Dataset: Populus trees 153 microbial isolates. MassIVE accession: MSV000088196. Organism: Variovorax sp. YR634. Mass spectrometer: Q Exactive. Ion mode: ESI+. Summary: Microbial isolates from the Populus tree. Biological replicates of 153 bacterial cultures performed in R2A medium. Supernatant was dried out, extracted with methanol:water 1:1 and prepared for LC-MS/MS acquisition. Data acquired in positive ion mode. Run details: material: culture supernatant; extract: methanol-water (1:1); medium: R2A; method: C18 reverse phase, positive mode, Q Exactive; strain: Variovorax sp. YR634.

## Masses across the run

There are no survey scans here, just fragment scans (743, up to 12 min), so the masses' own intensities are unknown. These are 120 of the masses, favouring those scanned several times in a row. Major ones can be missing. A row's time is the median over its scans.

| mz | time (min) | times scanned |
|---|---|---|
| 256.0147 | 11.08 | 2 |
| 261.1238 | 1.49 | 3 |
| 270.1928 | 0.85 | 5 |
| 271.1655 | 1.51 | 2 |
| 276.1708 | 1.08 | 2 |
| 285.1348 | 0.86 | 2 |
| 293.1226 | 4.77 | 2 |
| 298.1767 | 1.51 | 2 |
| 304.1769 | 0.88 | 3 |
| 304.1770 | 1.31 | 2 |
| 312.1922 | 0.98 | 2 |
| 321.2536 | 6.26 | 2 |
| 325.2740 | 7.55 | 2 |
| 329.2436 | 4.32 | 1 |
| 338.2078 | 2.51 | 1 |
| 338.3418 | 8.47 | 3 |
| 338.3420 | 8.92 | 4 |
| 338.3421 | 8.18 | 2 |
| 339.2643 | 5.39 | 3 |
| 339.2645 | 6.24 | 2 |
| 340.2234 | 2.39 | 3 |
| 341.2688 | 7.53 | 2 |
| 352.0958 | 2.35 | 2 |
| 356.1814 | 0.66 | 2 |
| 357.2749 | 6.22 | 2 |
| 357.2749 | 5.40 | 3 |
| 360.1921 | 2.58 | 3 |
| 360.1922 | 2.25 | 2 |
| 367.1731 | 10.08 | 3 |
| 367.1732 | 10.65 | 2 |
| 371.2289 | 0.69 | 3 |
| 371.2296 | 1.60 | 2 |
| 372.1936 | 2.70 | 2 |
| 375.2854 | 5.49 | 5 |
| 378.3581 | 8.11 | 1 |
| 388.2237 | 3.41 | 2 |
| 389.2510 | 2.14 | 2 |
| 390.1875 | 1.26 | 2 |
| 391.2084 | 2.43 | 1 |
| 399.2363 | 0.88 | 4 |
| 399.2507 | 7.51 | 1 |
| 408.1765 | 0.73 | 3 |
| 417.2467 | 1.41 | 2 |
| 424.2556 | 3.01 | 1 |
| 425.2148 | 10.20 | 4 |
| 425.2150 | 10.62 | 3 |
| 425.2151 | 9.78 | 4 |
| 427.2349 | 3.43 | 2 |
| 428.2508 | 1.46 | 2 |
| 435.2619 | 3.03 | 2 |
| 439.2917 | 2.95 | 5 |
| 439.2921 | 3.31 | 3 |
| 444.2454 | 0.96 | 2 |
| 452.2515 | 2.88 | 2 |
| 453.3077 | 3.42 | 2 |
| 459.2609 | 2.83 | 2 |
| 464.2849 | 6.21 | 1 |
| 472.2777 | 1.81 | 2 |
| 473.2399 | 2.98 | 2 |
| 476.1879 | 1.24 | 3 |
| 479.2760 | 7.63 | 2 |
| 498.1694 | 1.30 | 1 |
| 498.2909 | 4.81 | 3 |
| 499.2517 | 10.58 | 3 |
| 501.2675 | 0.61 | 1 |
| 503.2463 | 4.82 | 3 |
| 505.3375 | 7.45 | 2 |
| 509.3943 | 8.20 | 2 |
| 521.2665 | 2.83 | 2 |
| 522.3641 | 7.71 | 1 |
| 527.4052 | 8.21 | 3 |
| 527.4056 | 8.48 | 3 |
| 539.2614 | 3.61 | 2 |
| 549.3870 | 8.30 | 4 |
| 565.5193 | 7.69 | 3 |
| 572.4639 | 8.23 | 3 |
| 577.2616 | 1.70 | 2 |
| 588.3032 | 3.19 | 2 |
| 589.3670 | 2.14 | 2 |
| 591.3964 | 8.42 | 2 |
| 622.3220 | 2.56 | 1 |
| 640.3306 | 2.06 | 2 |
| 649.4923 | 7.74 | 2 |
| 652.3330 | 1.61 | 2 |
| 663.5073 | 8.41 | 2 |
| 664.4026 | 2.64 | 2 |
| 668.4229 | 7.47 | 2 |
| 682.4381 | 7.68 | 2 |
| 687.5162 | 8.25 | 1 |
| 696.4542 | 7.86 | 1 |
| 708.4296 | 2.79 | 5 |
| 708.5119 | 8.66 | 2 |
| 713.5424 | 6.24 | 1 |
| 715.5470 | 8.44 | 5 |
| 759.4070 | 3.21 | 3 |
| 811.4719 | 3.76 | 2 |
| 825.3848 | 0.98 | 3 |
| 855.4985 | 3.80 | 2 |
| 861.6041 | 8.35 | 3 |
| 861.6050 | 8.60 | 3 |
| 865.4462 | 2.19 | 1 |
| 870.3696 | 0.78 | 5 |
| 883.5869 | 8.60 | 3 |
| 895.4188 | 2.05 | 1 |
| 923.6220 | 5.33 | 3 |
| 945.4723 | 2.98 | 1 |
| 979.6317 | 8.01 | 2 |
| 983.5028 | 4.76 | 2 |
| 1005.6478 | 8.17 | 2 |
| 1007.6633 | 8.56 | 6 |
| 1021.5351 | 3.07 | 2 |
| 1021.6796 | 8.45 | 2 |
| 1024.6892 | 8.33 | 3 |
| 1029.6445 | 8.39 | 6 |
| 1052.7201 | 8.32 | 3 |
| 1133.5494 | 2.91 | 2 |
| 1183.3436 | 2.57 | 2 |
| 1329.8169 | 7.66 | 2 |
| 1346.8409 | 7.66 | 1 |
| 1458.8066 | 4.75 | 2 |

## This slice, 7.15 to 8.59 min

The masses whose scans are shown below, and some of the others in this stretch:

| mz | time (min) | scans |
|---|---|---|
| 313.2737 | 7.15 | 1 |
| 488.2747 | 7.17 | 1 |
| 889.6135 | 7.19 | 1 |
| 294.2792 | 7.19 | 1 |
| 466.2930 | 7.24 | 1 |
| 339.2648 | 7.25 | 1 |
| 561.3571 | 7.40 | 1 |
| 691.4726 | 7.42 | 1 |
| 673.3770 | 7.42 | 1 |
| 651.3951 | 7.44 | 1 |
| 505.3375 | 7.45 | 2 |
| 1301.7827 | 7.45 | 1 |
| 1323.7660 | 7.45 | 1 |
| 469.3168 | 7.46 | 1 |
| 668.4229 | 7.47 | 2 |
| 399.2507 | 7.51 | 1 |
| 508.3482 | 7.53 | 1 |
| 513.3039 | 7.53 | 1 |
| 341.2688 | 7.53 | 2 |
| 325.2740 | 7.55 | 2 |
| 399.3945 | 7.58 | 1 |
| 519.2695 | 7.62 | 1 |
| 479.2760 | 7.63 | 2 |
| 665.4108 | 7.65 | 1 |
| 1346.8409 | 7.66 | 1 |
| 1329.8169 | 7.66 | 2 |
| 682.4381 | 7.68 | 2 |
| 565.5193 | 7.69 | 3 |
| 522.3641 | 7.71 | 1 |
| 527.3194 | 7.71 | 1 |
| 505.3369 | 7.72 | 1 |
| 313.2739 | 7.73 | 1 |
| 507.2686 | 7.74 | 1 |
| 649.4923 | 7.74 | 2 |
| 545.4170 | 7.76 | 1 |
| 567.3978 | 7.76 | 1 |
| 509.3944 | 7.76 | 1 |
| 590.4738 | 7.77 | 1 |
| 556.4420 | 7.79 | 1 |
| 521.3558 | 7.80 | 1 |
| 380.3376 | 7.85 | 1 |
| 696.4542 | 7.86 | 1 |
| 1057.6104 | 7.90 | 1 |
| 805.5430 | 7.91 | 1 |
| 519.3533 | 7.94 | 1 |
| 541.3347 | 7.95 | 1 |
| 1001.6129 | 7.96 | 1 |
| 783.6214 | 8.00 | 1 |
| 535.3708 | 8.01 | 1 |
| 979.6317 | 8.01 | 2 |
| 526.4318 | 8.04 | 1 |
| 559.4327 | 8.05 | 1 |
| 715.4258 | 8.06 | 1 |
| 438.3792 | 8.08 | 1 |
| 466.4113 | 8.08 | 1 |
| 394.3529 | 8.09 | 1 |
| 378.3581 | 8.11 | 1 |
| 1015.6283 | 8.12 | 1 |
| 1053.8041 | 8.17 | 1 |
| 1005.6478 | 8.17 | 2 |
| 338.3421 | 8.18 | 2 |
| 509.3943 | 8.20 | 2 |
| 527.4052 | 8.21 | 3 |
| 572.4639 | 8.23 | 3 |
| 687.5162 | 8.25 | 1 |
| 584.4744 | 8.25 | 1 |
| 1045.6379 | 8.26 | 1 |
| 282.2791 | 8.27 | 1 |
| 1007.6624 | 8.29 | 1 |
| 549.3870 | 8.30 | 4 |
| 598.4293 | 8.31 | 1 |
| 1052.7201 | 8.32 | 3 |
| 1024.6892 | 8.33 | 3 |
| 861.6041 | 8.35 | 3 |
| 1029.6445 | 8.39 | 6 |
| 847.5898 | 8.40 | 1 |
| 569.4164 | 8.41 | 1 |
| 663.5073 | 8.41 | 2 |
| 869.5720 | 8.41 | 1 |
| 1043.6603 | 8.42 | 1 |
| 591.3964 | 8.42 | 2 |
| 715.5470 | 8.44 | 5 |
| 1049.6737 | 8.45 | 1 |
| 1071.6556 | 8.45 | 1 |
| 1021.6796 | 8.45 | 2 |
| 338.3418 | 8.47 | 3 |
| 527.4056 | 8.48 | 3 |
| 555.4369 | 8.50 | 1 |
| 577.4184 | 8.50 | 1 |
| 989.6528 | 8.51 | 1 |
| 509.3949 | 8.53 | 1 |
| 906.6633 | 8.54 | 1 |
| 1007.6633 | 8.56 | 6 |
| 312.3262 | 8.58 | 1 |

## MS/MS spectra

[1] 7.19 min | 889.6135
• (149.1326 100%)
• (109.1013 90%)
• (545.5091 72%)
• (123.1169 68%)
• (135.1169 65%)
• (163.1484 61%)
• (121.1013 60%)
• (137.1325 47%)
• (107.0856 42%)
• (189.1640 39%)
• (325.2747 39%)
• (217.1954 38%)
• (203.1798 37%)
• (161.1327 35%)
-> Low-mass fragments fit 163.1484 C12H19+, 161.1327 C12H17+, 149.1326 C11H17+, 137.1325 C10H17+, 135.1169 C10H15+, 123.1169 C9H15+, 121.1013 C9H13+, 109.1013 C8H13+, 107.0856 C8H11+.

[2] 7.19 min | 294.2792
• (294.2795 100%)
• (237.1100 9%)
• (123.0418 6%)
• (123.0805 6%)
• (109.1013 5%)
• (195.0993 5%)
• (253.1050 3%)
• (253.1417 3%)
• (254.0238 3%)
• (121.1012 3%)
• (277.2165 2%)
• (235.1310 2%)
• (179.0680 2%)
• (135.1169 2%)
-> Ion formula probably C19H36NO+.

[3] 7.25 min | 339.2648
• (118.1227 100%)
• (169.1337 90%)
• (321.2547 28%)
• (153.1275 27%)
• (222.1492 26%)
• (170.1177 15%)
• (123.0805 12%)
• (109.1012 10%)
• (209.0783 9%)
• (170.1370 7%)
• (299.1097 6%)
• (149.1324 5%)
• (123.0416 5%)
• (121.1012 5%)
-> Likely formula C19H34N2O3 ([M+H]+, ion C19H35N2O3+).
Peak formulas, by exact mass:
109.1012 = C8H13+
118.1227 = C6H16NO+
121.1012 = C9H13+
123.0805 = C8H11O+
149.1324 = C11H17+
153.1275 = C10H17O+
169.1337 = C9H17N2O+
170.1177 = C9H16NO2+
222.1492 = C13H20NO2+
321.2547 = C19H33N2O2+ (loss of H2O)

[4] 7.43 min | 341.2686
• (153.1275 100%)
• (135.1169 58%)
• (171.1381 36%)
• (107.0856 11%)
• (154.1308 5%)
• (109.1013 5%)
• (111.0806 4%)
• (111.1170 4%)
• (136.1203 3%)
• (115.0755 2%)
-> Level 3: related to FA 13:1 ester of 3-hydroxydecanoic acid, with -C3H6 (-42.0470 Da). That gives C20H36O4 ([M+H]+). Most simply C3H6 fewer (shorter chain), position undetermined. The link is tentative.
Peak formulas, by exact mass:
107.0856 = C8H11+
109.1013 = C8H13+
111.0806 = C7H11O+
111.1170 = C8H15+
115.0755 = C6H11O2+
135.1169 = C10H15+
153.1275 = C10H17O+
171.1381 = C10H19O2+

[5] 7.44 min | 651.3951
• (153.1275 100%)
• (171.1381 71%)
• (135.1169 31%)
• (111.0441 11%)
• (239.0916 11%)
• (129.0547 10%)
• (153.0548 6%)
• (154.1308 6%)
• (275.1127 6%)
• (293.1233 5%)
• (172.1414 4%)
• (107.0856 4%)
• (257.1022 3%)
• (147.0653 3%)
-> Tentatively Rha-Rha-C10-C10, CCCCCCCC(CC(=O)O)OC(=O)CC(CCCCCCC)OC1OC(C)C(O)C(O)C1OC1OC(C)C(O)C(O)C1O or a related isomer (C32H58O13, [M+H]+).
Peak formulas, by exact mass:
111.0441 = C6H7O2+
129.0547 = C6H9O3+
135.1169 = C10H15+
153.0548 = C8H9O3+
153.1275 = C10H17O+
171.1381 = C10H19O2+
239.0916 = C12H15O5+
275.1127 = C12H19O7+
293.1233 = C12H21O8+

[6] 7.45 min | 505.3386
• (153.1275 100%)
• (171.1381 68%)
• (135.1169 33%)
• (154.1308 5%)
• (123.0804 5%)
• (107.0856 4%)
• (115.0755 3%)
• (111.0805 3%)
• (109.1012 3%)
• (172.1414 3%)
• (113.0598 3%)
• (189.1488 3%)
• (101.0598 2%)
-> Rha-C10-C10, C26H48O9, [M+H]+, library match (level 2). SMILES CCCCCCCC(CC(=O)O)OC(=O)CC(CCCCCCC)OC1OC(C)C(O)C(O)C1O Regioisomers cannot be ruled out by MS2.
Peak formulas, by exact mass:
101.0598 = C5H9O2+
107.0856 = C8H11+
109.1012 = C8H13+
111.0805 = C7H11O+
115.0755 = C6H11O2+
135.1169 = C10H15+
153.1275 = C10H17O+
171.1381 = C10H19O2+
189.1488 = C10H21O3+

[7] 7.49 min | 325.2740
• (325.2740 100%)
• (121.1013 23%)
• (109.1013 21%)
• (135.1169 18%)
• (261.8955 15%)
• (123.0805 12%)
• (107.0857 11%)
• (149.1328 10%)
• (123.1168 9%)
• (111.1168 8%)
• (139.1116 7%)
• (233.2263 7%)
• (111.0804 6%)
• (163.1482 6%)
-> The ion is C20H37O3+.
Peak formulas, by exact mass:
107.0857 = C8H11+
109.1013 = C8H13+
111.0804 = C7H11O+
111.1168 = C8H15+
121.1013 = C9H13+
123.0805 = C8H11O+
123.1168 = C9H15+
135.1169 = C10H15+
139.1116 = C9H15O+
149.1328 = C11H17+
163.1482 = C12H19+
233.2263 = C17H29+ (loss of C3H8O3)
325.2740 = precursor

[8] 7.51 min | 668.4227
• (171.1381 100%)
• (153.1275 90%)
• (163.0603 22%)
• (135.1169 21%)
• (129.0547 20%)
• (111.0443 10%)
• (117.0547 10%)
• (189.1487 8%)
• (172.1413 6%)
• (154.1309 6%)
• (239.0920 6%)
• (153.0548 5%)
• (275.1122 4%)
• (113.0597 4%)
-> Comes out with scan 5, and together they fit one molecule, C32H58O13, as [M+H]+ there and [M+NH4]+ here. Tentatively Rha-Rha-C10-C10, CCCCCCCC(CC(=O)O)OC(=O)CC(CCCCCCC)OC1OC(C)C(O)C(O)C1OC1OC(C)C(O)C(O)C1O or a related isomer (C32H58O13, [M+NH4]+).
Candidates for C32H58O13 [M+NH4]+, with the chance of each:
0.35 Rha-Rha-C10-C10, CCCCCCCC(CC(=O)O)OC(=O)CC(CCCCCCC)OC1OC(C)C(O)C(O)C1OC1OC(C)C(O)C(O)C1O
0.09 CCCCCCCC(CC(=O)O)OC(=O)CC(CCCCCCC)OC1OC(C)C(O)C(OC2OC(C)C(O)C(O)C2O)C1O
0.56 none of these
Peak formulas, by exact mass:
111.0443 = C6H7O2+
117.0547 = C5H9O3+
129.0547 = C6H9O3+
135.1169 = C10H15+
153.0548 = C8H9O3+
153.1275 = C10H17O+
163.0603 = C6H11O5+
171.1381 = C10H19O2+
189.1487 = C10H21O3+
239.0920 = C12H15O5+
275.1122 = C12H19O7+

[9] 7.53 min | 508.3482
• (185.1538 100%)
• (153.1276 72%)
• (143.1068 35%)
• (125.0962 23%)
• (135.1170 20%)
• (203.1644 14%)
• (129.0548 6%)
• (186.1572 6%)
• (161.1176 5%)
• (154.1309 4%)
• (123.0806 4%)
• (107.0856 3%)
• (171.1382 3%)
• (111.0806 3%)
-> Ion formula probably C25H50NO9+.
Peak formulas, by exact mass:
125.0962 = C8H13O+
129.0548 = C6H9O3+
135.1170 = C10H15+
143.1068 = C8H15O2+
153.1276 = C10H17O+
161.1176 = C8H17O3+
185.1538 = C11H21O2+
203.1644 = C11H23O3+

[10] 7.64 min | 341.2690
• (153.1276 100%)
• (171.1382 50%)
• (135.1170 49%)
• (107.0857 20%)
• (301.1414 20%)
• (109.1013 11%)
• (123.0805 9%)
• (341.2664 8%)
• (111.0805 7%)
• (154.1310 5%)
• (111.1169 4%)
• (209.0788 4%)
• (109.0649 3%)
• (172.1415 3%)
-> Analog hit: FA 13:1 ester of 3-hydroxydecanoic acid | [M+H]+ | delta -42.0470 | -C3H6. Formula C20H36O4, [M+H]+. The formula is firmer than the structure.
Peak formulas, by exact mass:
107.0857 = C8H11+
109.1013 = C8H13+
111.0805 = C7H11O+
111.1169 = C8H15+
135.1170 = C10H15+
153.1276 = C10H17O+
171.1382 = C10H19O2+
341.2664 = precursor

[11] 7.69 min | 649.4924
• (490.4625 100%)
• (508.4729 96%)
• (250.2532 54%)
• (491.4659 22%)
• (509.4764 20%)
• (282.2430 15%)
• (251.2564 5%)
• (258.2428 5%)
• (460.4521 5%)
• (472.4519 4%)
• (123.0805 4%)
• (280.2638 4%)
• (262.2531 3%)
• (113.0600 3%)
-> Likely formula C34H69N2O7P ([M+H]+, ion C34H70N2O7P+). Class: Organic phosphoric acids and derivatives.
Peak formulas, by exact mass:
123.0805 = C8H11O+
250.2532 = C17H32N+
258.2428 = C15H32NO2+
282.2430 = C17H32NO2+
460.4521 = C31H58NO+
472.4519 = C32H58NO+
490.4625 = C32H60NO2+
508.4729 = C32H62NO3+

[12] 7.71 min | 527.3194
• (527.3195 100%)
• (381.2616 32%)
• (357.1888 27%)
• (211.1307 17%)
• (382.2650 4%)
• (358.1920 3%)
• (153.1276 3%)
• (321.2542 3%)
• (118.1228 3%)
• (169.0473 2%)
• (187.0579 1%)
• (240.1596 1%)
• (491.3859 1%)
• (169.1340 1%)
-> Likely Rha-C10-C10, CCCCCCCC(CC(=O)O)OC(=O)CC(CCCCCCC)OC1OC(C)C(O)C(O)C1O or a close isomer (C26H48O9, [M+Na]+).
Peak formulas, by exact mass:
153.1276 = C10H17O+
169.0473 = C6H10NaO4+
187.0579 = C6H12NaO5+
211.1307 = C10H20NaO3+
357.1888 = C16H30NaO7+
381.2616 = C20H38NaO5+
527.3195 = precursor

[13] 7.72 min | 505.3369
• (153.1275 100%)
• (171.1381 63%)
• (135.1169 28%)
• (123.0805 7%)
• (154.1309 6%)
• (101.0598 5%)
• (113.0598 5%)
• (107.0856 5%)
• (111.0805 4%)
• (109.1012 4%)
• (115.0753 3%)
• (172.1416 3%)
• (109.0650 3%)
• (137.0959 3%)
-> Appears at about the same time as scan 12, and the two masses fit one molecule, C26H48O9, as [M+Na]+ there and [M+H]+ here. Level 3: C26H48O9 | [M+H]+ | Rha-C10-C10 or isomer | O(C(=O)CC(CCCCCCC)OC1OC(C)C(O)C(O)C1O)C(CCCCCCC)CC(=O)O.
Peak formulas, by exact mass:
101.0598 = C5H9O2+
107.0856 = C8H11+
109.1012 = C8H13+
111.0805 = C7H11O+
115.0753 = C6H11O2+
135.1169 = C10H15+
153.1275 = C10H17O+
171.1381 = C10H19O2+

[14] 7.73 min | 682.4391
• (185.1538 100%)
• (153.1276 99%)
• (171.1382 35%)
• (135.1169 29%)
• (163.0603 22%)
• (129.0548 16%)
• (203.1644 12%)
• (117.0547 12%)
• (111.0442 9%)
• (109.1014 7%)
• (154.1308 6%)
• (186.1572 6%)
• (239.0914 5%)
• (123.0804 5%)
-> Likely formula C33H60O13 ([M+NH4]+, ion C33H64NO13+).
Peak formulas, by exact mass:
109.1014 = C8H13+
111.0442 = C6H7O2+
117.0547 = C5H9O3+
123.0804 = C8H11O+
129.0548 = C6H9O3+
135.1169 = C10H15+
153.1276 = C10H17O+
163.0603 = C6H11O5+
171.1382 = C10H19O2+
185.1538 = C11H21O2+
203.1644 = C11H23O3+
239.0914 = C12H15O5+

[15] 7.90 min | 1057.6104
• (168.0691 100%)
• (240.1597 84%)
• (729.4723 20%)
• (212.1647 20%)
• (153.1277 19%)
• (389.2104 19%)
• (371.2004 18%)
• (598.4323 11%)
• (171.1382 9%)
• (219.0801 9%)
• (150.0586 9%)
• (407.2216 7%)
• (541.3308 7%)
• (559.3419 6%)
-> Low-mass fragments fit 171.1382 C10H19O2+, 153.1277 C10H17O+.

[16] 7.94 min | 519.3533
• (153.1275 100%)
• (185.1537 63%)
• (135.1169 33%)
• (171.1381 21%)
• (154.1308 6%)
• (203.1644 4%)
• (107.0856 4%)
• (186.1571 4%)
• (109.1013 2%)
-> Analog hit: Rha-C10-C10 | CCCCCCCC(CC(=O)O)OC(=O)CC(CCCCCCC)OC1OC(C)C(O)C(O)C1O | [M+H]+ | delta +14.0157 | +CH2. Formula C27H50O9, [M+H]+. Suggests one more CH2 (methylated form or homolog). The scaffold is a hypothesis.
Peak formulas, by exact mass:
107.0856 = C8H11+
109.1013 = C8H13+
135.1169 = C10H15+
153.1275 = C10H17O+
171.1381 = C10H19O2+
185.1537 = C11H21O2+
203.1644 = C11H23O3+

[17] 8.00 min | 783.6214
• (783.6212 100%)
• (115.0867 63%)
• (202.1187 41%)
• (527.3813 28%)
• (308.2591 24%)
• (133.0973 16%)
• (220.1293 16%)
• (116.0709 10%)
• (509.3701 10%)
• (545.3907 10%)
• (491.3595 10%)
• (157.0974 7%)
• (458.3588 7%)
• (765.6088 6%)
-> Low-mass fragments fit 157.0974 C7H13N2O2+, 133.0973 C5H13N2O2+, 116.0709 C5H10NO2+, 115.0867 C5H11N2O+.

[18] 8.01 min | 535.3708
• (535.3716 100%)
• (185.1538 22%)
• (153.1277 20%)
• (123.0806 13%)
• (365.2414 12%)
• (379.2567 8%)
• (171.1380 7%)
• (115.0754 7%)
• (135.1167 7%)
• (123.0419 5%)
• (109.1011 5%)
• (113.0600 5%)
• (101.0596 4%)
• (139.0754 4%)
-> Likely formula C28H52N2O6 ([M+Na]+, ion C28H52N2NaO6+). Another ion of the same compound would help confirm this.
Peak formulas, by exact mass:
101.0596 = C5H9O2+
109.1011 = C8H13+
113.0600 = C6H9O2+
115.0754 = C6H11O2+
123.0419 = C5H8NaO2+
123.0806 = C8H11O+
135.1167 = C10H15+
139.0754 = C8H11O2+
153.1277 = C10H17O+
171.1380 = C10H19O2+
185.1538 = C11H21O2+
365.2414 = C18H34N2NaO4+
379.2567 = C19H36N2NaO4+
535.3716 = precursor

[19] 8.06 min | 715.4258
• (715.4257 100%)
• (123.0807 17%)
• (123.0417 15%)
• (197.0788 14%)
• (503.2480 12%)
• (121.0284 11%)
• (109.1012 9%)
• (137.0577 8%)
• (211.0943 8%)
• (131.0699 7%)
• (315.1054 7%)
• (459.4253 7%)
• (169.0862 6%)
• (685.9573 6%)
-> Ion formula probably C35H64NaO13+. Another ion of the same compound would help confirm this.
Peak formulas, by exact mass:
109.1012 = C8H13+
121.0284 = C7H5O2+
123.0417 = C5H8NaO2+
123.0807 = C8H11O+
131.0699 = C6H11O3+
137.0577 = C6H10NaO2+
169.0862 = C9H13O3+
197.0788 = C8H14NaO4+
211.0943 = C9H16NaO4+
315.1054 = C12H20NaO8+
715.4257 = precursor

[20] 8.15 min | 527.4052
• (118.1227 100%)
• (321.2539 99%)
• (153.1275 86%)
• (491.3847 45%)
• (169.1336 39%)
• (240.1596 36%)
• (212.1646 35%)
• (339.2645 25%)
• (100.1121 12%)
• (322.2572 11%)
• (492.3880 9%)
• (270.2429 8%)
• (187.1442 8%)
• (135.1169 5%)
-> Likely formula C29H54N2O6 ([M+H]+, ion C29H55N2O6+). Class: Carboxylic acids and derivatives.
Peak formulas, by exact mass:
100.1121 = C6H14N+
118.1227 = C6H16NO+
135.1169 = C10H15+
153.1275 = C10H17O+
169.1336 = C9H17N2O+
187.1442 = C9H19N2O2+
212.1646 = C12H22NO2+
240.1596 = C13H22NO3+
270.2429 = C16H32NO2+
321.2539 = C19H33N2O2+
339.2645 = C19H35N2O3+
491.3847 = C29H51N2O4+ (loss of 2 H2O)

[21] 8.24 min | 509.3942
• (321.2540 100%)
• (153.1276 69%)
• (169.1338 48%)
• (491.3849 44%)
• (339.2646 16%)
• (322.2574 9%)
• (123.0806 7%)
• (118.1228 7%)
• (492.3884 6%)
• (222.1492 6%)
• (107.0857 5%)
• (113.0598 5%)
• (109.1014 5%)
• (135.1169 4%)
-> Appears at about the same time as scan 20, and the two masses fit one molecule, C29H54N2O6, as [M+H]+ there and [M+H-H2O]+ here. So this ion is probably C29H53N2O5+.
Peak formulas, by exact mass:
107.0857 = C8H11+
109.1014 = C8H13+
113.0598 = C6H9O2+
118.1228 = C6H16NO+
123.0806 = C8H11O+
135.1169 = C10H15+
153.1276 = C10H17O+
169.1338 = C9H17N2O+
222.1492 = C13H20NO2+
321.2540 = C19H33N2O2+
339.2646 = C19H35N2O3+
491.3849 = C29H51N2O4+ (loss of H2O)

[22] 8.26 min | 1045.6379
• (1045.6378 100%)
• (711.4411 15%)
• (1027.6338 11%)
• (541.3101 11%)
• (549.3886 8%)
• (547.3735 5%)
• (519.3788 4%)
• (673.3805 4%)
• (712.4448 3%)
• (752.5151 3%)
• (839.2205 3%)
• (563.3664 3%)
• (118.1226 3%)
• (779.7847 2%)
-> Ion formula probably C48H86N12NaO12+.

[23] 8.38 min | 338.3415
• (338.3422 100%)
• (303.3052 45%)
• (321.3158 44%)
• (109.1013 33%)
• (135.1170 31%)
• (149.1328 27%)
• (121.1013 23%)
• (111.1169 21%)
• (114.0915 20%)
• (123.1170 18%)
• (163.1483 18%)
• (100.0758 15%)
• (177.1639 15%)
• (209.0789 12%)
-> [M+H]+ of C22H43NO. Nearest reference: FA 22:1 amide; the fit is partial.
Peak formulas, by exact mass:
109.1013 = C8H13+
111.1169 = C8H15+
114.0915 = C6H12NO+
121.1013 = C9H13+
123.1170 = C9H15+
135.1170 = C10H15+
149.1328 = C11H17+
163.1483 = C12H19+
177.1639 = C13H21+
303.3052 = C22H39+ (loss of H2O + NH3)
321.3158 = C22H41O+ (loss of NH3)
338.3422 = precursor

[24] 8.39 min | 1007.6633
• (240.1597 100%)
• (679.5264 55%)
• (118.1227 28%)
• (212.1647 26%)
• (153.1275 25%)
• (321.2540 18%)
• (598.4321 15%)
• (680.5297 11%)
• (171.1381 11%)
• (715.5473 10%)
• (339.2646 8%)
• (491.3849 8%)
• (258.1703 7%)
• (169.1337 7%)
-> Tentatively CCCCCCCC(CC(=O)NC(CO)C(=O)NC(CO)CC(C)C)OC(=O)CC(CCCCCCC)OC(=O)CC(CCCCCCC)OC1OC(C)C(O)C(OC2OC(C)C(O)C(O)C2O)C1O or a related isomer (C51H94N2O17, [M+H]+).
Candidates for C51H94N2O17 [M+H]+, with the chance of each:
0.19 CCCCCCCC(CC(=O)NC(CO)C(=O)NC(CO)CC(C)C)OC(=O)CC(CCCCCCC)OC(=O)CC(CCCCCCC)OC1OC(C)C(O)C(OC2OC(C)C(O)C(O)C2O)C1O
0.81 none of these
Peak formulas, by exact mass:
118.1227 = C6H16NO+
153.1275 = C10H17O+
169.1337 = C9H17N2O+
171.1381 = C10H19O2+
212.1647 = C12H22NO2+
240.1597 = C13H22NO3+
258.1703 = C13H24NO4+
321.2540 = C19H33N2O2+
339.2646 = C19H35N2O3+
491.3849 = C29H51N2O4+
598.4321 = C33H60NO8+
679.5264 = C39H71N2O7+
715.5473 = C39H75N2O9+

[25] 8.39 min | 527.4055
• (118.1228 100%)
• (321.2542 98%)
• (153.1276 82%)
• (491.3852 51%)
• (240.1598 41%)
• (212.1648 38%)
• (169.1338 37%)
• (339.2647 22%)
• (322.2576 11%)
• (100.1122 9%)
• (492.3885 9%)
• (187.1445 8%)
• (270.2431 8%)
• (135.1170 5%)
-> Likely formula C29H54N2O6 ([M+H]+, ion C29H55N2O6+). Class: Carboxylic acids and derivatives.
Peak formulas, by exact mass:
100.1122 = C6H14N+
118.1228 = C6H16NO+
135.1170 = C10H15+
153.1276 = C10H17O+
169.1338 = C9H17N2O+
187.1445 = C9H19N2O2+
212.1648 = C12H22NO2+
240.1598 = C13H22NO3+
270.2431 = C16H32NO2+
321.2542 = C19H33N2O2+
339.2647 = C19H35N2O3+
491.3852 = C29H51N2O4+ (loss of 2 H2O)

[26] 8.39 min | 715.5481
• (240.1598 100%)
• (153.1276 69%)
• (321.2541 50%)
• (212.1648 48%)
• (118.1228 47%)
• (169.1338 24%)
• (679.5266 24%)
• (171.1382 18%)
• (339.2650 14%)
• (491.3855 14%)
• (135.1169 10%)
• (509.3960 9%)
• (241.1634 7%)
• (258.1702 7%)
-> Likely formula C39H74N2O9 ([M+H]+, ion C39H75N2O9+).
Peak formulas, by exact mass:
118.1228 = C6H16NO+
135.1169 = C10H15+
153.1276 = C10H17O+
169.1338 = C9H17N2O+
171.1382 = C10H19O2+
212.1648 = C12H22NO2+
240.1598 = C13H22NO3+
258.1702 = C13H24NO4+
321.2541 = C19H33N2O2+
339.2650 = C19H35N2O3+
509.3960 = C29H53N2O5+
679.5266 = C39H71N2O7+ (loss of 2 H2O)

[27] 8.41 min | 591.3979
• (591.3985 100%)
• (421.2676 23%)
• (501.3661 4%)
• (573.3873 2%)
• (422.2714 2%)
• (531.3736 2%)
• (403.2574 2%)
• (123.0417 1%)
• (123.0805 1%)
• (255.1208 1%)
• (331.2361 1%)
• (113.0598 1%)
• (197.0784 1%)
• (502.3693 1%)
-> Likely formula C31H56N2O7 ([M+Na]+, ion C31H56N2NaO7+).
Peak formulas, by exact mass:
123.0417 = C5H8NaO2+
123.0805 = C8H11O+
255.1208 = C11H20NaO5+
403.2574 = C21H36N2NaO4+
421.2676 = C21H38N2NaO5+
501.3661 = C28H50N2NaO4+ (loss of C3H6O3)
573.3873 = C31H54N2NaO6+ (loss of H2O)
591.3985 = precursor

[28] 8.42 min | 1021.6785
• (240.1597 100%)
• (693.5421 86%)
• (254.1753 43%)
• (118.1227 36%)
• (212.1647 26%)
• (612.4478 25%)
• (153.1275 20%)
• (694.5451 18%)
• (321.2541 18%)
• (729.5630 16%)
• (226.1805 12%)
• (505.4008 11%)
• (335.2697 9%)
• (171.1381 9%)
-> Ion formula probably C52H97N2O17+.
Peak formulas, by exact mass:
118.1227 = C6H16NO+
153.1275 = C10H17O+
171.1381 = C10H19O2+
212.1647 = C12H22NO2+
226.1805 = C13H24NO2+
240.1597 = C13H22NO3+
254.1753 = C14H24NO3+
321.2541 = C19H33N2O2+
335.2697 = C20H35N2O2+
505.4008 = C30H53N2O4+
612.4478 = C34H62NO8+
693.5421 = C40H73N2O7+
729.5630 = C40H77N2O9+

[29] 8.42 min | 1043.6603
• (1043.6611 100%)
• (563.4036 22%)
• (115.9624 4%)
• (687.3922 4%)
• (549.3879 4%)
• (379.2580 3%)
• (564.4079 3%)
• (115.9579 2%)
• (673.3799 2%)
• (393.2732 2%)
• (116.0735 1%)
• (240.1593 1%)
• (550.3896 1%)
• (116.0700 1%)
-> Ion formula probably C52H96N2NaO17+. Another ion of the same compound would help confirm this.

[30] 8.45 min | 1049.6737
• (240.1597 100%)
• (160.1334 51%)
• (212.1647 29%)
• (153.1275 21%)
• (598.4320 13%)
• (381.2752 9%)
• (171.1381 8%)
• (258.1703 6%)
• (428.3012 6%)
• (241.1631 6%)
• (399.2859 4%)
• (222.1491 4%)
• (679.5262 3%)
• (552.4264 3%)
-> Likely formula C53H96N2O18 ([M+H]+, ion C53H97N2O18+).
Candidates for C53H96N2O18 [M+H]+, with the chance of each:
0.10 CCCCCCCC(CC(=O)NC(CO)C(=O)NC(CO)CC(C)C)OC(=O)CC(CCCCCCC)OC(=O)CC(CCCCCCC)OC1OC(C)C(O)C(OC2OC(C)C(O)C(OC(C)=O)C2O)C1O
0.06 CCCCCCCC(CC(=O)NC(CO)C(=O)NC(CO)CC(C)C)OC(=O)CC(CCCCCCC)OC(=O)CC(CCCCCCC)OC1OC(C)C(O)C(OC2OC(C)C(OC(C)=O)C(O)C2O)C1O
0.03 CCCCCCCC(CC(=O)NC(CO)C(=O)NC(CO)CC(C)C)OC(=O)CC(CCCCCCC)OC(=O)CC(CCCCCCC)OC1OC(C)C(O)C(OC2OC(C)C(O)C(O)C2OC(C)=O)C1O
0.81 none of these
Peak formulas, by exact mass:
153.1275 = C10H17O+
160.1334 = C8H18NO2+
171.1381 = C10H19O2+
212.1647 = C12H22NO2+
222.1491 = C13H20NO2+
240.1597 = C13H22NO3+
258.1703 = C13H24NO4+
381.2752 = C21H37N2O4+
399.2859 = C21H39N2O5+
428.3012 = C23H42NO6+
598.4320 = C33H60NO8+

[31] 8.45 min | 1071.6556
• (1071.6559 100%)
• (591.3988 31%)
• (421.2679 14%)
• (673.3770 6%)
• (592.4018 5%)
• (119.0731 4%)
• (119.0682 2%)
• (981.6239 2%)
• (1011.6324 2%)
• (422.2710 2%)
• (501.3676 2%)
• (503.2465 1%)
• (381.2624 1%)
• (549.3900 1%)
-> Comes out with scan 30, and the two masses fit one molecule, C53H96N2O18, as [M+H]+ there and [M+Na]+ here. The ion is then C53H96N2NaO18+.
Candidates for C53H96N2O18 [M+Na]+, with the chance of each:
0.08 CCCCCCCC(CC(=O)NC(CO)C(=O)NC(CO)CC(C)C)OC(=O)CC(CCCCCCC)OC(=O)CC(CCCCCCC)OC1OC(C)C(O)C(OC2OC(C)C(O)C(OC(C)=O)C2O)C1O
0.06 CCCCCCCC(CC(=O)NC(CO)C(=O)NC(CO)CC(C)C)OC(=O)CC(CCCCCCC)OC(=O)CC(CCCCCCC)OC1OC(C)C(O)C(OC2OC(C)C(OC(C)=O)C(O)C2O)C1O
0.03 CCCCCCCC(CC(=O)NC(CO)C(=O)NC(CO)CC(C)C)OC(=O)CC(CCCCCCC)OC(=O)CC(CCCCCCC)OC1OC(C)C(O)C(OC2OC(C)C(O)C(O)C2OC(C)=O)C1O
0.83 none of these
Peak formulas, by exact mass:
119.0731 = C8H9N+•
421.2679 = C21H38N2NaO5+
1011.6324 = C51H92N2NaO16+ (loss of C2H4O2)
1071.6559 = precursor

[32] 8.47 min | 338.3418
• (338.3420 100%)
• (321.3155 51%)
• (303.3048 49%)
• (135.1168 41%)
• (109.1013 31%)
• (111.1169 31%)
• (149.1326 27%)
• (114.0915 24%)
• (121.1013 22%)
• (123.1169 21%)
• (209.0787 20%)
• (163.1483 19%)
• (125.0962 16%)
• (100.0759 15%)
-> [M+H]+ of C22H43NO. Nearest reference: FA 22:1 amide; the fit is partial.
Peak formulas, by exact mass:
100.0759 = C5H10NO+
109.1013 = C8H13+
111.1169 = C8H15+
114.0915 = C6H12NO+
121.1013 = C9H13+
123.1169 = C9H15+
125.0962 = C8H13O+
135.1168 = C10H15+
149.1326 = C11H17+
163.1483 = C12H19+
303.3048 = C22H39+ (loss of H2O + NH3)
321.3155 = C22H41O+ (loss of NH3)
338.3420 = precursor

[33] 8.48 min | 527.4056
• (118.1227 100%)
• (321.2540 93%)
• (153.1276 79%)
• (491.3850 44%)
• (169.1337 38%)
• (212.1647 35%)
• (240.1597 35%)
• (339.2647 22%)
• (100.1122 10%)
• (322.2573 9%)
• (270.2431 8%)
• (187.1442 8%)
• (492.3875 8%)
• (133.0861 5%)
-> Likely formula C29H54N2O6 ([M+H]+, ion C29H55N2O6+).
Peak formulas, by exact mass:
100.1122 = C6H14N+
118.1227 = C6H16NO+
153.1276 = C10H17O+
169.1337 = C9H17N2O+
187.1442 = C9H19N2O2+
212.1647 = C12H22NO2+
240.1597 = C13H22NO3+
270.2431 = C16H32NO2+
321.2540 = C19H33N2O2+
339.2647 = C19H35N2O3+
491.3850 = C29H51N2O4+ (loss of 2 H2O)

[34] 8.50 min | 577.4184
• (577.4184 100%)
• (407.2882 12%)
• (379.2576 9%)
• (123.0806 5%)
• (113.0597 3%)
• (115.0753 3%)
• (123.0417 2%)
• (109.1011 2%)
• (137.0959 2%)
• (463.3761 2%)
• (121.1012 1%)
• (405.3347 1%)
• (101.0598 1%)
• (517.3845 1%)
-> Likely formula C31H58N2O6 ([M+Na]+, ion C31H58N2NaO6+). Another ion of the same compound would help confirm this.
Peak formulas, by exact mass:
101.0598 = C5H9O2+
109.1011 = C8H13+
113.0597 = C6H9O2+
115.0753 = C6H11O2+
121.1012 = C9H13+
123.0417 = C5H8NaO2+
123.0806 = C8H11O+
137.0959 = C9H13O+
379.2576 = C19H36N2NaO4+
405.3347 = C24H46NaO3+
407.2882 = C21H40N2NaO4+
577.4184 = precursor

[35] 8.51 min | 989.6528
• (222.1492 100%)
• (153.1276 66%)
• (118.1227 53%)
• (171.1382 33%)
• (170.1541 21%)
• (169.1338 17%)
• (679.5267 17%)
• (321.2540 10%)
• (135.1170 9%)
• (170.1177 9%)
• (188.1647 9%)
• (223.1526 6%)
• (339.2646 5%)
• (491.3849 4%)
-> Appears at about the same time as scan 24, and the two masses fit one molecule, C51H94N2O17, as [M+H]+ there and [M+H-H2O]+ here. That would make the ion C51H93N2O16+.
Peak formulas, by exact mass:
118.1227 = C6H16NO+
135.1170 = C10H15+
153.1276 = C10H17O+
169.1338 = C9H17N2O+
170.1177 = C9H16NO2+
170.1541 = C10H20NO+
171.1382 = C10H19O2+
188.1647 = C10H22NO2+
222.1492 = C13H20NO2+
321.2540 = C19H33N2O2+
339.2646 = C19H35N2O3+
491.3849 = C29H51N2O4+
679.5267 = C39H71N2O7+

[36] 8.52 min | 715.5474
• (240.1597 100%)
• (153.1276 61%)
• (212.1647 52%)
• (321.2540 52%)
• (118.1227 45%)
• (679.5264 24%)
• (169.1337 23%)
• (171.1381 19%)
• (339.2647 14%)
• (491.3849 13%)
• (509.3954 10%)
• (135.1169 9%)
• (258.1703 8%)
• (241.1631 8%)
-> Likely formula C39H74N2O9 ([M+H]+, ion C39H75N2O9+).
Peak formulas, by exact mass:
118.1227 = C6H16NO+
135.1169 = C10H15+
153.1276 = C10H17O+
169.1337 = C9H17N2O+
171.1381 = C10H19O2+
212.1647 = C12H22NO2+
240.1597 = C13H22NO3+
258.1703 = C13H24NO4+
321.2540 = C19H33N2O2+
339.2647 = C19H35N2O3+
509.3954 = C29H53N2O5+
679.5264 = C39H71N2O7+ (loss of 2 H2O)

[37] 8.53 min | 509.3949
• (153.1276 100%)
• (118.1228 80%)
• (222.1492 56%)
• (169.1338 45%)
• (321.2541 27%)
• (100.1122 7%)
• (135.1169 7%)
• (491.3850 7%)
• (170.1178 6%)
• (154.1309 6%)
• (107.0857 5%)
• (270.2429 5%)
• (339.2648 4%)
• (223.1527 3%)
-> Comes out with scan 25, and together they fit one molecule, C29H54N2O6, as [M+H]+ there and [M+H-H2O]+ here. So this ion is probably C29H53N2O5+.
Peak formulas, by exact mass:
100.1122 = C6H14N+
107.0857 = C8H11+
118.1228 = C6H16NO+
135.1169 = C10H15+
153.1276 = C10H17O+
169.1338 = C9H17N2O+
170.1178 = C9H16NO2+
222.1492 = C13H20NO2+
270.2429 = C16H32NO2+
321.2541 = C19H33N2O2+
339.2648 = C19H35N2O3+
491.3850 = C29H51N2O4+ (loss of H2O)

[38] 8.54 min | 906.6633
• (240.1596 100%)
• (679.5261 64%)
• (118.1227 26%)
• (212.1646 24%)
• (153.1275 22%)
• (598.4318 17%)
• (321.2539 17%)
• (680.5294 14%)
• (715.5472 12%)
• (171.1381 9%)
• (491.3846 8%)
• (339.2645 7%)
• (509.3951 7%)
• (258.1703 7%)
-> Low-mass fragments fit 171.1381 C10H19O2+, 153.1275 C10H17O+, 118.1227 C6H16NO+.

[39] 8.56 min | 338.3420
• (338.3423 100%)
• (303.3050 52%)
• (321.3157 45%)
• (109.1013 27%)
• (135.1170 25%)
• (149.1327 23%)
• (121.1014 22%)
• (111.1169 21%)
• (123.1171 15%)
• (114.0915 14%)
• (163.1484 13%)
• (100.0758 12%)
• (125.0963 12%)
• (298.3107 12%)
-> Level 3: C22H43NO | [M+H]+ | FA 22:1 amide or isomer.
Peak formulas, by exact mass:
109.1013 = C8H13+
111.1169 = C8H15+
114.0915 = C6H12NO+
121.1014 = C9H13+
123.1171 = C9H15+
135.1170 = C10H15+
149.1327 = C11H17+
163.1484 = C12H19+
303.3050 = C22H39+ (loss of H2O + NH3)
321.3157 = C22H41O+ (loss of NH3)
338.3423 = precursor

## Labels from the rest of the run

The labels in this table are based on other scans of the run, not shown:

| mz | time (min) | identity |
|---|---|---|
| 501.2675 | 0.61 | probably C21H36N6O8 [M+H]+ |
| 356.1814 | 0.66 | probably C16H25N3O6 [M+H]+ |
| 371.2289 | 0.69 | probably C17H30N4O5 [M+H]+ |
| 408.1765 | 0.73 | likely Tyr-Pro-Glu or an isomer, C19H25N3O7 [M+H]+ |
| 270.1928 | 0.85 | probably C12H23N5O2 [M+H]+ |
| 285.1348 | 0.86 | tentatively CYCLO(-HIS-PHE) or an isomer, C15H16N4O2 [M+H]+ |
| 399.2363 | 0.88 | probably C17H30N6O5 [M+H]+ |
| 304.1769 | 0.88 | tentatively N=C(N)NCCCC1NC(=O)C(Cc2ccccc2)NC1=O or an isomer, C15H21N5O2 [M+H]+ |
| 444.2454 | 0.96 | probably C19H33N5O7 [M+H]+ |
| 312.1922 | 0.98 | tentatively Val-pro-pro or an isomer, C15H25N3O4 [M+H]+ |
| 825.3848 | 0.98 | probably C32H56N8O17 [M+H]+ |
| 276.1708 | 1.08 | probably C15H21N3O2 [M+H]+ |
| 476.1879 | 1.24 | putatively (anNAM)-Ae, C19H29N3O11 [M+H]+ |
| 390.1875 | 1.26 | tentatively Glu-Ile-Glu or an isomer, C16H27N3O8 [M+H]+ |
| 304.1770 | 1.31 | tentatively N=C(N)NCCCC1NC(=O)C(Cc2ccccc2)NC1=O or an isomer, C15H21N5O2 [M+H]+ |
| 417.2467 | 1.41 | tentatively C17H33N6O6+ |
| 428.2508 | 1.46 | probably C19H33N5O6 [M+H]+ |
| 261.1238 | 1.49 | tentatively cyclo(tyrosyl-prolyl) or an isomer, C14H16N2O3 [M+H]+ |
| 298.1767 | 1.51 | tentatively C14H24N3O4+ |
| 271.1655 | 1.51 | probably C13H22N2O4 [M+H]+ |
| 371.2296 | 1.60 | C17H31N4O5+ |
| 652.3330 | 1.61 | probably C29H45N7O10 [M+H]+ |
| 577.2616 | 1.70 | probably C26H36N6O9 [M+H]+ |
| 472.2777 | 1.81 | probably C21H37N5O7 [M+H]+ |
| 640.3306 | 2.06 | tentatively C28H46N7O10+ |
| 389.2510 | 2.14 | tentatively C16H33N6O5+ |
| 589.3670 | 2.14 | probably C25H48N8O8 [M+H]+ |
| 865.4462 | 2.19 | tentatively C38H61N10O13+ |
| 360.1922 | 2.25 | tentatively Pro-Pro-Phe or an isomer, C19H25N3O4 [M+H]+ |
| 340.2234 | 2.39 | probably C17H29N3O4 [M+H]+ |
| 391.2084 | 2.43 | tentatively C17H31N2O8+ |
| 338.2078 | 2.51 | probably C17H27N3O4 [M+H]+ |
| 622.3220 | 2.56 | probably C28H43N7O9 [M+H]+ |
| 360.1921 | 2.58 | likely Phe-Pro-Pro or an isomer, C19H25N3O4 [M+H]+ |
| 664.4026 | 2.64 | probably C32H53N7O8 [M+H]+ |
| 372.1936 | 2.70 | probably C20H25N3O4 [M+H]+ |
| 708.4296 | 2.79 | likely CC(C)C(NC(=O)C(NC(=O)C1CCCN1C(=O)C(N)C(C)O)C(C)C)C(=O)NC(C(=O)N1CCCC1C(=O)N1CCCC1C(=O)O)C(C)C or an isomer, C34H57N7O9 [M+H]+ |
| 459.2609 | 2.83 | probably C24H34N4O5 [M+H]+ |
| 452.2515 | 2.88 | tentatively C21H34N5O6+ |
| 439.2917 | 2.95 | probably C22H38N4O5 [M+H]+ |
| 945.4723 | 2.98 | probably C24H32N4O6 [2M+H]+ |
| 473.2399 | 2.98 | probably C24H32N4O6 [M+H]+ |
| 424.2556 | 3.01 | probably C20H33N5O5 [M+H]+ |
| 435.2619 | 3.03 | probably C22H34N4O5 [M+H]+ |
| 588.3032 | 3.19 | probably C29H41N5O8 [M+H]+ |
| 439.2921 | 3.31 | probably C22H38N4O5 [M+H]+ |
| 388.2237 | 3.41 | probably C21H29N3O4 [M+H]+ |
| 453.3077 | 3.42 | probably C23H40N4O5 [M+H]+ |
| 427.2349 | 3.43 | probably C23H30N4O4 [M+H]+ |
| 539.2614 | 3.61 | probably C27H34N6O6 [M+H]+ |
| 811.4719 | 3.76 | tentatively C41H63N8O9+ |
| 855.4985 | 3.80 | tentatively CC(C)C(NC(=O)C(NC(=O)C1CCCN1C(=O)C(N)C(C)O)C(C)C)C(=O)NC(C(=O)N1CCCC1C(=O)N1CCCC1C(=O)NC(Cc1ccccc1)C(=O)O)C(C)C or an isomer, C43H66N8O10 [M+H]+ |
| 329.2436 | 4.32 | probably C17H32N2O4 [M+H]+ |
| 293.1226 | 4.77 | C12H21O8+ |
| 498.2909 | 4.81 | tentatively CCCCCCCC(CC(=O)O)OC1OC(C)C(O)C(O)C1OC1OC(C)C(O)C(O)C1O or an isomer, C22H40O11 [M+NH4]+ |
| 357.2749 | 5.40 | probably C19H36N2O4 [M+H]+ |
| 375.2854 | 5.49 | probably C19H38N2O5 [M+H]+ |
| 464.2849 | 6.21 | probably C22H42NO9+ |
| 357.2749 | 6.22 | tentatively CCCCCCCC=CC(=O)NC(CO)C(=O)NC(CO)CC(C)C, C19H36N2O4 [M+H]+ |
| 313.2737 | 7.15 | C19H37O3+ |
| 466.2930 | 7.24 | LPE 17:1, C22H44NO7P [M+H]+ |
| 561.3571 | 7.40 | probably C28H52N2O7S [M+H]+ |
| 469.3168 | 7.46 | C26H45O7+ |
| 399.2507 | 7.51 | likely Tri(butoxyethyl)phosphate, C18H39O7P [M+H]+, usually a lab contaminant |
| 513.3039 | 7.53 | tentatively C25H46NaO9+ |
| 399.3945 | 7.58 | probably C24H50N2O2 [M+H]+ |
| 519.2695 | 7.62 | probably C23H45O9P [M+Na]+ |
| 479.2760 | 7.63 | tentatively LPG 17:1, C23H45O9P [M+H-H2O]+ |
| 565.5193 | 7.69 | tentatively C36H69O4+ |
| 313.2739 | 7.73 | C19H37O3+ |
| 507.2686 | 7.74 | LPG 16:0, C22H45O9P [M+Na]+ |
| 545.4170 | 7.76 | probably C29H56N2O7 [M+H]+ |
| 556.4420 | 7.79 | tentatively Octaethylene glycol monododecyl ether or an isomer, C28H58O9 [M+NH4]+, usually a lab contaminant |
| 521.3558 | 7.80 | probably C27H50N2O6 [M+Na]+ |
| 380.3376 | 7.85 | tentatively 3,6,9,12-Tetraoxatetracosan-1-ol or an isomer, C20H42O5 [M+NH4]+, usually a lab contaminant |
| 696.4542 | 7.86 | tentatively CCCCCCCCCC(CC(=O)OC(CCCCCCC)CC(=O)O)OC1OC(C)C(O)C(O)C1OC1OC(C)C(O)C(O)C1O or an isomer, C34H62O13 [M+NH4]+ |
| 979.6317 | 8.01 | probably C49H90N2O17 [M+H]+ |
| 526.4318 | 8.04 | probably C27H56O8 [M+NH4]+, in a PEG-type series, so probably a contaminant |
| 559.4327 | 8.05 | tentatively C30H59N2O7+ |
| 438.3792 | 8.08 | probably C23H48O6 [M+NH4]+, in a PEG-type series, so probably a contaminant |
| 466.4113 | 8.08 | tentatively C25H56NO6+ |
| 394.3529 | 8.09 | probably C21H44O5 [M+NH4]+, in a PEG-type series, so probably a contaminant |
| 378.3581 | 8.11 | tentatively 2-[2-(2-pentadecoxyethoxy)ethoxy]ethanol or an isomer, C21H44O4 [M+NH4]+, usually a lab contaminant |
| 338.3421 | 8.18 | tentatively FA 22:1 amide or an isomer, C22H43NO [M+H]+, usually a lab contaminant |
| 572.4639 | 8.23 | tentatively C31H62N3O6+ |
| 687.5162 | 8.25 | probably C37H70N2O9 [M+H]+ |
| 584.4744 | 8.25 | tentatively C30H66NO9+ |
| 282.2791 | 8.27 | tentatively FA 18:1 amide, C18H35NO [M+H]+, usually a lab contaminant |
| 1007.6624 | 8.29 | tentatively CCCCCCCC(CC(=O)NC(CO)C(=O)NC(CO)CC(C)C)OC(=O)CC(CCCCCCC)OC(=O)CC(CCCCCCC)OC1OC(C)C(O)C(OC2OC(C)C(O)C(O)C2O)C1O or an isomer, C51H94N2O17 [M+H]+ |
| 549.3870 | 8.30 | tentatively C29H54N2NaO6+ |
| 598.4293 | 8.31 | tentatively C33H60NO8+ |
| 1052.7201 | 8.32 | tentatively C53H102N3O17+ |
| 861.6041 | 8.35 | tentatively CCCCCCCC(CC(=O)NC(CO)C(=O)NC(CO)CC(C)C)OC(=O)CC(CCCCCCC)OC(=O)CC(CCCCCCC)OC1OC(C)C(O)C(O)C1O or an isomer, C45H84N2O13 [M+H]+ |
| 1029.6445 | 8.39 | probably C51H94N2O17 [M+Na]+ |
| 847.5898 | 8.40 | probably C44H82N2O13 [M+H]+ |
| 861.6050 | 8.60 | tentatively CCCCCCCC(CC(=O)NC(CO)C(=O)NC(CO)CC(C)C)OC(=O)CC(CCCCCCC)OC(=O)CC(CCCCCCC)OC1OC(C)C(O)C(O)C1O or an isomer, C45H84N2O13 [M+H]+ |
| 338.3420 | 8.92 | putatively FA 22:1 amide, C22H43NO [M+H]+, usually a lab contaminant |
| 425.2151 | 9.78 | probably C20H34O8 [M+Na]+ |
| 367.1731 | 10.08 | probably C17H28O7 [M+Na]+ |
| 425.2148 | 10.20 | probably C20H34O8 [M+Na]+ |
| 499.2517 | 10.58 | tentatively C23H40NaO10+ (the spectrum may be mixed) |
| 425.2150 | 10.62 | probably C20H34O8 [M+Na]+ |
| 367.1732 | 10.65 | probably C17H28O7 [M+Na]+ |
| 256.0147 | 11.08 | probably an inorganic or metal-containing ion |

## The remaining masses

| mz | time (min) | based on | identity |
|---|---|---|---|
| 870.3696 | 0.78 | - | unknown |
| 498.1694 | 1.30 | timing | probably [M+Na]+ of the molecule that gives 476.1879 (putatively (anNAM)-Ae) |
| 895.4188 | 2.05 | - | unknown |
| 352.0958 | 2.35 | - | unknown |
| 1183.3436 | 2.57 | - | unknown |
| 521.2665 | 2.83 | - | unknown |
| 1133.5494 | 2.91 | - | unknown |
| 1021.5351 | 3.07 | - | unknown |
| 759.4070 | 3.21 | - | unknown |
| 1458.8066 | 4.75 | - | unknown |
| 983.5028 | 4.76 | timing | probably [2M+Na]+ of the molecule that gives 498.2909 (C22H40O11) |
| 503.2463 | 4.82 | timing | probably [M+Na]+ of the molecule that gives 498.2909 (C22H40O11) |
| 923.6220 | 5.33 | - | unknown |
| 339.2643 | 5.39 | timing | probably [M+H-H2O]+ of the molecule that gives 357.2749 (C19H36N2O4) |
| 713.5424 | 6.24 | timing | probably [2M+H]+ of the molecule that gives 357.2749 (tentatively CCCCCCCC=CC(=O)NC(CO)C(=O)NC(CO)CC(C)C) |
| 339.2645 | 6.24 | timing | probably [M+H-H2O]+ of the molecule that gives 357.2749 (tentatively CCCCCCCC=CC(=O)NC(CO)C(=O)NC(CO)CC(C)C) |
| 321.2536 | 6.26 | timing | probably [M+H-2H2O]+ of the molecule that gives 357.2749 (tentatively CCCCCCCC=CC(=O)NC(CO)C(=O)NC(CO)CC(C)C) |
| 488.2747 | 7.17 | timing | probably [M+Na]+ of the molecule that gives 466.2930 (LPE 17:1) |
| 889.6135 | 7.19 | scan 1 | unknown |
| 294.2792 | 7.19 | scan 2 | tentatively C19H36NO+ |
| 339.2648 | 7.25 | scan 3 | probably C19H34N2O3 [M+H]+ |
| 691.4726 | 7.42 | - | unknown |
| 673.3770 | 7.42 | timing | probably [M+Na]+ of the molecule that gives 651.3951 (tentatively Rha-Rha-C10-C10 or an isomer) |
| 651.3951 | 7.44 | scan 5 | tentatively Rha-Rha-C10-C10 or an isomer, C32H58O13 [M+H]+ |
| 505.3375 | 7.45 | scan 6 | putatively Rha-C10-C10 or an isomer, C26H48O9 [M+H]+ |
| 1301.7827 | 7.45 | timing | probably [2M+H]+ of the molecule that gives 651.3951 (tentatively Rha-Rha-C10-C10 or an isomer) |
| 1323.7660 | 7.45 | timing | probably [2M+Na]+ of the molecule that gives 651.3951 (tentatively Rha-Rha-C10-C10 or an isomer) |
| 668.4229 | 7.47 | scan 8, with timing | probably [M+NH4]+ of the molecule that gives 651.3951 (tentatively Rha-Rha-C10-C10 or an isomer) |
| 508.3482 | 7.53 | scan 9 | tentatively C25H50NO9+ |
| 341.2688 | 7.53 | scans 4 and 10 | probably C20H36O4 [M+H]+ |
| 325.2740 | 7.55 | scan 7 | C20H37O3+ |
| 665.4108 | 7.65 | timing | probably [M+H]+ of the molecule that gives 682.4381 (C33H60O13) |
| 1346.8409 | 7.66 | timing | probably [2M+NH4]+ of the molecule that gives 682.4381 (C33H60O13) |
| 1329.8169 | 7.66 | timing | probably [2M+H]+ of the molecule that gives 682.4381 (C33H60O13) |
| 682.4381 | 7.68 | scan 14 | probably C33H60O13 [M+NH4]+ |
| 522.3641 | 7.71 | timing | probably [M+NH4]+ of the molecule that gives 527.3194 (likely Rha-C10-C10 or an isomer) |
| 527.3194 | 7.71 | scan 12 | likely Rha-C10-C10 or an isomer, C26H48O9 [M+Na]+ |
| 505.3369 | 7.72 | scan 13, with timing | probably [M+H]+ of the molecule that gives 527.3194 (likely Rha-C10-C10 or an isomer) |
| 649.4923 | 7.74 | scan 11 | probably C34H69N2O7P [M+H]+ |
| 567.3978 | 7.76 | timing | probably [M+Na]+ of the molecule that gives 545.4170 (C29H56N2O7) |
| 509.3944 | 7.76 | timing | probably [M+H-2H2O]+ of the molecule that gives 545.4170 (C29H56N2O7) |
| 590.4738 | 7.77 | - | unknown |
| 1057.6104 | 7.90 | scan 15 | unknown |
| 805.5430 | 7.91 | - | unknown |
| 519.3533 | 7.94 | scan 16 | probably C27H50O9 [M+H]+ |
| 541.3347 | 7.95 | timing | probably [M+Na]+ of the molecule that gives 519.3533 (C27H50O9) |
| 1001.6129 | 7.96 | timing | probably [M+Na]+ of the molecule that gives 979.6317 (C49H90N2O17) |
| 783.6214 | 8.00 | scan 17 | unknown |
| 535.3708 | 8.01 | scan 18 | probably C28H52N2O6 [M+Na]+ |
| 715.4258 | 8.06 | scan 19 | tentatively C35H64NaO13+ |
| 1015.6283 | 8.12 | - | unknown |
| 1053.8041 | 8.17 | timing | probably [2M+H]+ of the molecule that gives 527.4052 (C29H54N2O6) |
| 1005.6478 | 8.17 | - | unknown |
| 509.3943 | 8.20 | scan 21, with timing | probably [M+H-H2O]+ of the molecule that gives 527.4052 (C29H54N2O6) |
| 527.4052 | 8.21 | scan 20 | probably C29H54N2O6 [M+H]+ |
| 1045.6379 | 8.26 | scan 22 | tentatively C48H86N12NaO12+ |
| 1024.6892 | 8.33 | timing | probably [M+NH4]+ of the molecule that gives 1007.6624 (C51H94N2O17) |
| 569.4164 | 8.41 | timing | probably [M+H]+ of the molecule that gives 591.3964 (C31H56N2O7) |
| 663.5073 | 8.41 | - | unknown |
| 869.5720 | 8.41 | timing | probably [M+Na]+ of the molecule that gives 847.5898 (C44H82N2O13) |
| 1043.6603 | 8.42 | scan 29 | tentatively C52H96N2NaO17+ |
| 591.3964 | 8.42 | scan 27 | probably C31H56N2O7 [M+Na]+ |
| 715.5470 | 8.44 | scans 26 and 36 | probably C39H74N2O9 [M+H]+ |
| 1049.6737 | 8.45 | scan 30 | probably C53H96N2O18 [M+H]+ |
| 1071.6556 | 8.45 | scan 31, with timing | probably [M+Na]+ of the molecule that gives 1049.6737 (C53H96N2O18) |
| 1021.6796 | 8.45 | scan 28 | tentatively C52H97N2O17+ |
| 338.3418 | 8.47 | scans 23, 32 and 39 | tentatively FA 22:1 amide or an isomer, C22H43NO [M+H]+, usually a lab contaminant |
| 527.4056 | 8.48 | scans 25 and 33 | probably C29H54N2O6 [M+H]+ |
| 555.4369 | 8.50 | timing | probably [M+H]+ of the molecule that gives 577.4184 (C31H58N2O6) |
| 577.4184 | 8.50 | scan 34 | probably C31H58N2O6 [M+Na]+ |
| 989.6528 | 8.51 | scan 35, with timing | probably [M+H-H2O]+ of the molecule that gives 1007.6633 (C51H94N2O17) |
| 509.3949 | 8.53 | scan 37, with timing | probably [M+H-H2O]+ of the molecule that gives 527.4056 (C29H54N2O6) |
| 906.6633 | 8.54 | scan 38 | unknown |
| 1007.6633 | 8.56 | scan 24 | tentatively CCCCCCCC(CC(=O)NC(CO)C(=O)NC(CO)CC(C)C)OC(=O)CC(CCCCCCC)OC(=O)CC(CCCCCCC)OC1OC(C)C(O)C(OC2OC(C)C(O)C(O)C2O)C1O or an isomer, C51H94N2O17 [M+H]+ |
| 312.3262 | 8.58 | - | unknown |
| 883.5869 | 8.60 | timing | probably [M+Na]+ of the molecule that gives 861.6050 (C45H84N2O13) |
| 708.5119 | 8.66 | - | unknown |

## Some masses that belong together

- At 1.24 min, 2 masses probably come from one molecule, putatively (anNAM)-Ae (C19H29N3O11): 476.1879 [M+H]+ and 498.1694 [M+Na]+.
- At 4.81 min, 3 masses probably come from one molecule, tentatively CCCCCCCC(CC(=O)O)OC1OC(C)C(O)C(O)C1OC1OC(C)C(O)C(O)C1O or an isomer (C22H40O11): 498.2909 [M+NH4]+, 503.2463 [M+Na]+ and 983.5028 [2M+Na]+.
- At 5.40 min, 2 masses probably come from one molecule, C19H36N2O4: 357.2749 [M+H]+ and 339.2643 [M+H-H2O]+.
- At 6.22 min, 4 masses probably come from one molecule, tentatively CCCCCCCC=CC(=O)NC(CO)C(=O)NC(CO)CC(C)C (C19H36N2O4): 357.2749 [M+H]+, 339.2645 [M+H-H2O]+, 321.2536 [M+H-2H2O]+ and 713.5424 [2M+H]+.
- At 7.24 min, 2 masses probably come from one molecule, LPE 17:1 (C22H44NO7P): 466.2930 [M+H]+ and 488.2747 [M+Na]+.
- At 7.44 min, 5 masses probably come from one molecule, tentatively Rha-Rha-C10-C10 or an isomer (C32H58O13): 651.3951 [M+H]+, 673.3770 [M+Na]+, 668.4229 [M+NH4]+, 1301.7827 [2M+H]+ and 1323.7660 [2M+Na]+.
- At 7.68 min, 4 masses probably come from one molecule, C33H60O13: 682.4381 [M+NH4]+, 665.4108 [M+H]+, 1329.8169 [2M+H]+ and 1346.8409 [2M+NH4]+.
- At 7.71 min, 3 masses probably come from one molecule, likely Rha-C10-C10 or an isomer (C26H48O9): 527.3194 [M+Na]+, 505.3369 [M+H]+ and 522.3641 [M+NH4]+.
- At 7.76 min, 3 masses probably come from one molecule, C29H56N2O7: 545.4170 [M+H]+, 567.3978 [M+Na]+ and 509.3944 [M+H-2H2O]+.
- At 7.94 min, 2 masses probably come from one molecule, C27H50O9: 519.3533 [M+H]+ and 541.3347 [M+Na]+.
- At 8.01 min, 2 masses probably come from one molecule, C49H90N2O17: 979.6317 [M+H]+ and 1001.6129 [M+Na]+.
- At 8.21 min, 3 masses probably come from one molecule, C29H54N2O6: 527.4052 [M+H]+, 509.3943 [M+H-H2O]+ and 1053.8041 [2M+H]+.
- At 8.29 min, 2 masses probably come from one molecule, tentatively CCCCCCCC(CC(=O)NC(CO)C(=O)NC(CO)CC(C)C)OC(=O)CC(CCCCCCC)OC(=O)CC(CCCCCCC)OC1OC(C)C(O)C(OC2OC(C)C(O)C(O)C2O)C1O or an isomer (C51H94N2O17): 1007.6624 [M+H]+ and 1024.6892 [M+NH4]+.
- At 8.40 min, 2 masses probably come from one molecule, C44H82N2O13: 847.5898 [M+H]+ and 869.5720 [M+Na]+.
- At 8.42 min, 2 masses probably come from one molecule, C31H56N2O7: 591.3964 [M+Na]+ and 569.4164 [M+H]+.
- At 8.45 min, 2 masses probably come from one molecule, C53H96N2O18: 1049.6737 [M+H]+ and 1071.6556 [M+Na]+.
- At 8.48 min, 2 masses probably come from one molecule, C29H54N2O6: 527.4056 [M+H]+ and 509.3949 [M+H-H2O]+.
- At 8.50 min, 2 masses probably come from one molecule, C31H58N2O6: 577.4184 [M+Na]+ and 555.4369 [M+H]+.
- At 8.56 min, 2 masses probably come from one molecule, tentatively CCCCCCCC(CC(=O)NC(CO)C(=O)NC(CO)CC(C)C)OC(=O)CC(CCCCCCC)OC(=O)CC(CCCCCCC)OC1OC(C)C(O)C(OC2OC(C)C(O)C(O)C2O)C1O or an isomer (C51H94N2O17): 1007.6633 [M+H]+ and 989.6528 [M+H-H2O]+.
- At 8.60 min, 2 masses probably come from one molecule, tentatively CCCCCCCC(CC(=O)NC(CO)C(=O)NC(CO)CC(C)C)OC(=O)CC(CCCCCCC)OC(=O)CC(CCCCCCC)OC1OC(C)C(O)C(O)C1O or an isomer (C45H84N2O13): 861.6050 [M+H]+ and 883.5869 [M+Na]+.